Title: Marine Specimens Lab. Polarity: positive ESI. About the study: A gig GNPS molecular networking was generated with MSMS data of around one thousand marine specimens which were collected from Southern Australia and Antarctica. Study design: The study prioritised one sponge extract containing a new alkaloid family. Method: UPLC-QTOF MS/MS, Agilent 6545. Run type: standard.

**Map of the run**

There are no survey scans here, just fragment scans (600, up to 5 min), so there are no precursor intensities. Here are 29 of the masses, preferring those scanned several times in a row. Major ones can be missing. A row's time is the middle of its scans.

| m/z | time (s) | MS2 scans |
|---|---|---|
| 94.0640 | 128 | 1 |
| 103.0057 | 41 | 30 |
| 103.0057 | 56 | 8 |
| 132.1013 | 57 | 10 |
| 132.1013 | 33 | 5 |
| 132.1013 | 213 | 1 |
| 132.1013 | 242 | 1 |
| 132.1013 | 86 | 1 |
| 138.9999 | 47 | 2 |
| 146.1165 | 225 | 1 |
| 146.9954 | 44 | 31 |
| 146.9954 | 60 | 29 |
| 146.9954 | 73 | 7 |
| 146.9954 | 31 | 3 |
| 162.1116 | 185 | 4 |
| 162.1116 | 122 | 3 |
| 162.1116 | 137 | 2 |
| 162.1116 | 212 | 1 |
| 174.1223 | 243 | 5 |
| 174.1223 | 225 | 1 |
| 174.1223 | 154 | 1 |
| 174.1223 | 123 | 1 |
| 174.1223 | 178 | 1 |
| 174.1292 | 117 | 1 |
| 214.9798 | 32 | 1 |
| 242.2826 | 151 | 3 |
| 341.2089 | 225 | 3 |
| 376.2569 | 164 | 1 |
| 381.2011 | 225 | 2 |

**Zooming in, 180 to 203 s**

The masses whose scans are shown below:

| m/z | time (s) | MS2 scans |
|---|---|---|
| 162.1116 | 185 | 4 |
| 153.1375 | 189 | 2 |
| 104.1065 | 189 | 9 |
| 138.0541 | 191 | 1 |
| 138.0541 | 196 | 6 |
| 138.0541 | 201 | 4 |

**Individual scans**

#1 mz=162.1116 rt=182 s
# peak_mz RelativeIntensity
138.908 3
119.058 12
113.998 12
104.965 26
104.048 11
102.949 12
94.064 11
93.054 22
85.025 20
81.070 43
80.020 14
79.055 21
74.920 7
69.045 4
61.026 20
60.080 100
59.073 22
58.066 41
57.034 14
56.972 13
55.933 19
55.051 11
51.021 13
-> The ion is C7H16NO3+. Estimated probability 0.99.
Peak formulas, by exact mass: 94.064 C6H8N+ | 93.054 C3H9O3+ loss of C4H7N | 81.070 C6H9+ | 79.055 C6H7+ | 60.080 C3H10N+ loss of C4H6O3 | 58.066 C3H8N+ loss of C4H8O3 | 57.034 C3H5O+ loss of C4H11NO2

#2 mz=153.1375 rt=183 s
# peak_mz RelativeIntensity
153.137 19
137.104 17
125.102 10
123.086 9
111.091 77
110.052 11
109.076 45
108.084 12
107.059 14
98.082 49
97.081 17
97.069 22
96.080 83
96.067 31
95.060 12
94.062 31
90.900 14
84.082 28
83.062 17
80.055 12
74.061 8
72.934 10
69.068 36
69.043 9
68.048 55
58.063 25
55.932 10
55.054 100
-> The ion is C9H17N2+. Estimated probability 0.99.
Peak formulas, by exact mass: 153.137 C9H17N2+ precursor | 111.091 C6H11N2+ loss of C3H6 | 109.076 C6H9N2+ loss of C3H8 | 96.080 C6H10N+ loss of C3H7N | 95.060 C5H7N2+ loss of C4H10 | 84.082 C5H10N+ loss of C4H7N | 69.068 C5H9+ loss of C4H8N2 | 69.043 C3H5N2+ loss of C6H12 | 68.048 C4H6N+ loss of C5H11N | 55.054 C4H7+ loss of C5H10N2

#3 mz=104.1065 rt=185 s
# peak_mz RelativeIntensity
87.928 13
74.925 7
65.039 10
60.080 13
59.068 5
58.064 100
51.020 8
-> The ion is C5H14NO+. Estimated probability 1.00. Likely class: Organonitrogen compounds.
Peak formulas, by exact mass: 60.080 C3H10N+ loss of C2H4O | 58.064 C3H8N+ loss of C2H6O

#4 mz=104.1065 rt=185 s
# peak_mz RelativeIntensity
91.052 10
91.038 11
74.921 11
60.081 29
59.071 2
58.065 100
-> C5H14NO, seen as [M]+; assigned to Choline, C[N+](C)(C)CCO. Estimated probability 0.91. Likely class: Organonitrogen compounds.
Chance of each structure for C5H14NO [M]+: Choline, C[N+](C)(C)CCO, p=91% | none of these, p=9%
Peak formulas, by exact mass: 60.081 C3H10N+ protonated trimethylamine | 58.065 C3H8N+ dimethyliminium

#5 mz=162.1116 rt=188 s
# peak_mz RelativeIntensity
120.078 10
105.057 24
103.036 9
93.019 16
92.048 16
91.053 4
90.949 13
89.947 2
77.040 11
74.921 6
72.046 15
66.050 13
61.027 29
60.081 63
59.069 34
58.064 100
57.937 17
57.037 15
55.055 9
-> The ion is C7H16NO3+. Estimated probability 0.99.
Peak formulas, by exact mass: 92.048 C6H6N+ | 72.046 C3H6NO+ loss of C4H10O2 | 61.027 C2H5O2+ loss of C5H11NO | 60.081 C3H10N+ loss of C4H6O3 | 58.064 C3H8N+ loss of C4H8O3 | 55.055 C4H7+ loss of C3H9NO3

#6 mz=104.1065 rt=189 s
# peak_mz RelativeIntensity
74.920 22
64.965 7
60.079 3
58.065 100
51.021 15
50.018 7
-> The ion is C5H14NO+. Estimated probability 1.00.
Peak formulas, by exact mass: 58.065 C3H8N+ loss of C2H6O

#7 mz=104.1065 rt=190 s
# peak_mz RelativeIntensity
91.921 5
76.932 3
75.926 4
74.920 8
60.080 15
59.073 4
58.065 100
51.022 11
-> The ion is C5H14NO+. Estimated probability 1.00. Likely class: Organonitrogen compounds.
Peak formulas, by exact mass: 60.080 C3H10N+ loss of C2H4O | 58.065 C3H8N+ loss of C2H6O

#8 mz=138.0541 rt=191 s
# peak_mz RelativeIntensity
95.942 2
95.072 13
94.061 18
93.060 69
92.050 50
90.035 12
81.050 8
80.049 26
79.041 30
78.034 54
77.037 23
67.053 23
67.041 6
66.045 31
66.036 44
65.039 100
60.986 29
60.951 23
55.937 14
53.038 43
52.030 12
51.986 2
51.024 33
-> The ion is C7H8NO2+. Estimated probability 1.00. Likely class: Pyridines and derivatives.
Peak formulas, by exact mass: 92.050 C6H6N+ loss of CH2O2 | 90.035 C6H4N+ loss of CH4O2 | 80.049 C5H6N+ loss of C2H2O2 | 78.034 C5H4N+ loss of C2H4O2 | 77.037 C6H5+ loss of CH3NO2 | 67.053 C5H7+ loss of C2HNO2 | 65.039 C5H5+ loss of C2H3NO2 | 53.038 C4H5+ loss of C3H3NO2 | 51.024 C4H3+ loss of C3H5NO2

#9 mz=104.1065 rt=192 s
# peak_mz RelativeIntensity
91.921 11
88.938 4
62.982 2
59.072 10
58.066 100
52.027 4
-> The ion is C5H14NO+. Estimated probability 1.00. Likely class: Organonitrogen compounds.
Peak formulas, by exact mass: 58.066 C3H8N+ loss of C2H6O

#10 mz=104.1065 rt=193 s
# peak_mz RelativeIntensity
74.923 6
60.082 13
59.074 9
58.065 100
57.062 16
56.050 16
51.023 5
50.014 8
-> The ion is C5H14NO+. Estimated probability 1.00. Likely class: Organonitrogen compounds.
Peak formulas, by exact mass: 60.082 C3H10N+ loss of C2H4O | 58.065 C3H8N+ loss of C2H6O | 56.050 C3H6N+

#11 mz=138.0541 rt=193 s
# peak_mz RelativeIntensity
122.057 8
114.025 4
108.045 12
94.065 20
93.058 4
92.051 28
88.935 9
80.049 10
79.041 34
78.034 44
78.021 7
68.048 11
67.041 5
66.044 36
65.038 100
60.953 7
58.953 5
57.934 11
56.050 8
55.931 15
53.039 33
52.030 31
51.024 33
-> The ion is C7H8NO2+. Estimated probability 1.00. Likely class: Pyridines and derivatives.
Peak formulas, by exact mass: 108.045 C6H6NO+ loss of CH2O | 94.065 C6H8N+ loss of CO2 | 80.049 C5H6N+ loss of C2H2O2 | 78.034 C5H4N+ loss of C2H4O2 | 65.038 C5H5+ loss of C2H3NO2 | 56.050 C3H6N+ loss of C4H2O2 | 53.039 C4H5+ loss of C3H3NO2 | 51.024 C4H3+ loss of C3H5NO2

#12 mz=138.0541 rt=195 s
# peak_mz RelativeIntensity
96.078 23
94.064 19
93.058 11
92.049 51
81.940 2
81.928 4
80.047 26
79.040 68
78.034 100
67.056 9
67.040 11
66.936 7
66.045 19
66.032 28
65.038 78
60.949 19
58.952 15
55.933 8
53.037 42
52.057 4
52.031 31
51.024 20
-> The ion is C7H8NO2+. Estimated probability 1.00.
Peak formulas, by exact mass: 94.064 C6H8N+ loss of CO2 | 92.049 C6H6N+ loss of CH2O2 | 78.034 C5H4N+ loss of C2H4O2 | 65.038 C5H5+ loss of C2H3NO2 | 53.037 C4H5+ loss of C3H3NO2 | 51.024 C4H3+ loss of C3H5NO2

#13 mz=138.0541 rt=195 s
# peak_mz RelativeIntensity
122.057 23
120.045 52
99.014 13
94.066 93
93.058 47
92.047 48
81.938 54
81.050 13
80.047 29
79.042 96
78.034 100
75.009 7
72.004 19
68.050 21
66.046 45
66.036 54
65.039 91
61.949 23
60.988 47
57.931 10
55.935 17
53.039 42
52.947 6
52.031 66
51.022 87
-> The ion is C7H8NO2+. Estimated probability 1.00. Likely class: Pyridines and derivatives.
Peak formulas, by exact mass: 120.045 C7H6NO+ loss of H2O | 94.066 C6H8N+ loss of CO2 | 78.034 C5H4N+ loss of C2H4O2 | 68.050 C4H6N+ loss of C3H2O2 | 65.039 C5H5+ loss of C2H3NO2 | 53.039 C4H5+ loss of C3H3NO2 | 51.022 C4H3+ loss of C3H5NO2

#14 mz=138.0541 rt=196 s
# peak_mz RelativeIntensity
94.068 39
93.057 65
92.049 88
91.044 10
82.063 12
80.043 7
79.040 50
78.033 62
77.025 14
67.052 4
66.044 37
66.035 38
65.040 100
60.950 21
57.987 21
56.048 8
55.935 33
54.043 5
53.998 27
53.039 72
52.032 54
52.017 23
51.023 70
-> The ion is C7H8NO2+. Estimated probability 1.00.
Peak formulas, by exact mass: 92.049 C6H6N+ loss of CH2O2 | 78.033 C5H4N+ loss of C2H4O2 | 66.035 C4H4N+ loss of C3H4O2 | 65.040 C5H5+ loss of C2H3NO2 | 56.048 C3H6N+ loss of C4H2O2 | 53.998 C2NO+ loss of C5H8O | 53.039 C4H5+ loss of C3H3NO2 | 51.023 C4H3+ loss of C3H5NO2

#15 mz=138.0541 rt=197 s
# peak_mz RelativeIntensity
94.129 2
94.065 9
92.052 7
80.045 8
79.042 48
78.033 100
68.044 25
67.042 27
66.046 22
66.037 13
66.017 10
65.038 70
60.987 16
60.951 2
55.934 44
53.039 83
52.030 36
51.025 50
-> The ion is C7H8NO2+. Estimated probability 1.00. Likely class: Pyridines and derivatives.
Peak formulas, by exact mass: 94.065 C6H8N+ loss of CO2 | 78.033 C5H4N+ loss of C2H4O2 | 65.038 C5H5+ loss of C2H3NO2 | 53.039 C4H5+ loss of C3H3NO2

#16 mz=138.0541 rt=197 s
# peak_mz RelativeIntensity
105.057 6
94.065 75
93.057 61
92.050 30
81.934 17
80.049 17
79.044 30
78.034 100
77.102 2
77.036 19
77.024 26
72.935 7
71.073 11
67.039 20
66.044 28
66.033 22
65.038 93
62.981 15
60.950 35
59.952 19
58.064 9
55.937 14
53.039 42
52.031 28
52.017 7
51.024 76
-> The ion is C7H8NO2+. Estimated probability 1.00. Likely class: Pyridines and derivatives.
Peak formulas, by exact mass: 94.065 C6H8N+ loss of CO2 | 92.050 C6H6N+ loss of CH2O2 | 80.049 C5H6N+ loss of C2H2O2 | 78.034 C5H4N+ loss of C2H4O2 | 66.033 C4H4N+ loss of C3H4O2 | 65.038 C5H5+ loss of C2H3NO2 | 53.039 C4H5+ loss of C3H3NO2 | 52.017 C3H2N+ loss of C4H6O2 | 51.024 C4H3+ loss of C3H5NO2

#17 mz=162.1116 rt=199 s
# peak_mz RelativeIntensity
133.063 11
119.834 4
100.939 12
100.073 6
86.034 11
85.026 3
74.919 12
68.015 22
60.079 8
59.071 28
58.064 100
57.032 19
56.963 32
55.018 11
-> The ion is C7H16NO3+. Estimated probability 0.99.
Peak formulas, by exact mass: 60.079 C3H10N+ loss of C4H6O3 | 58.064 C3H8N+ loss of C4H8O3 | 57.032 C3H5O+ loss of C4H11NO2 | 55.018 C3H3O+

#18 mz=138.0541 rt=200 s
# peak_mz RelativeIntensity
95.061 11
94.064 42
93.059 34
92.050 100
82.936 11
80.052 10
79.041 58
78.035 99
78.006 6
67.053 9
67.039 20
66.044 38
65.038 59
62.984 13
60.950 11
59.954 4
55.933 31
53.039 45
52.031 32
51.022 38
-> The ion is C7H8NO2+. Estimated probability 1.00. Likely class: Pyridines and derivatives.
Peak formulas, by exact mass: 94.064 C6H8N+ loss of CO2 | 92.050 C6H6N+ loss of CH2O2 | 78.035 C5H4N+ loss of C2H4O2 | 67.053 C5H7+ loss of C2HNO2 | 65.038 C5H5+ loss of C2H3NO2 | 53.039 C4H5+ loss of C3H3NO2 | 51.022 C4H3+ loss of C3H5NO2

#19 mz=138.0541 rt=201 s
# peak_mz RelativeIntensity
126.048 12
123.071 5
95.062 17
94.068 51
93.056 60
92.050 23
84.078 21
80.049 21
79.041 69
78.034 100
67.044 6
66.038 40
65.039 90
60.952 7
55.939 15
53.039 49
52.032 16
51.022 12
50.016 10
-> The ion is C7H8NO2+. Estimated probability 1.00. Likely class: Pyridines and derivatives.
Peak formulas, by exact mass: 92.050 C6H6N+ loss of CH2O2 | 80.049 C5H6N+ loss of C2H2O2 | 78.034 C5H4N+ loss of C2H4O2 | 65.039 C5H5+ loss of C2H3NO2 | 53.039 C4H5+ loss of C3H3NO2 | 51.022 C4H3+ loss of C3H5NO2

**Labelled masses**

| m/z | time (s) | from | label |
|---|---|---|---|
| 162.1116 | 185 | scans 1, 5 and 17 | C7H16NO3+ |
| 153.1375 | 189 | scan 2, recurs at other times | C9H17N2+ (perhaps background, or a peak's tail) |
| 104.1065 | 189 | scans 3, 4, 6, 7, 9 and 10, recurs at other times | Choline, C5H14NO [M]+ (perhaps background, or a peak's tail) |
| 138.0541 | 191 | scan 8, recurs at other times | C7H8NO2+ (perhaps background, or a peak's tail) |
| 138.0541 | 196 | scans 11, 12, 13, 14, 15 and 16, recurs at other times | C7H8NO2+ (perhaps background, or a peak's tail) |
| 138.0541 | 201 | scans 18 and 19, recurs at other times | C7H8NO2+ (perhaps background, or a peak's tail) |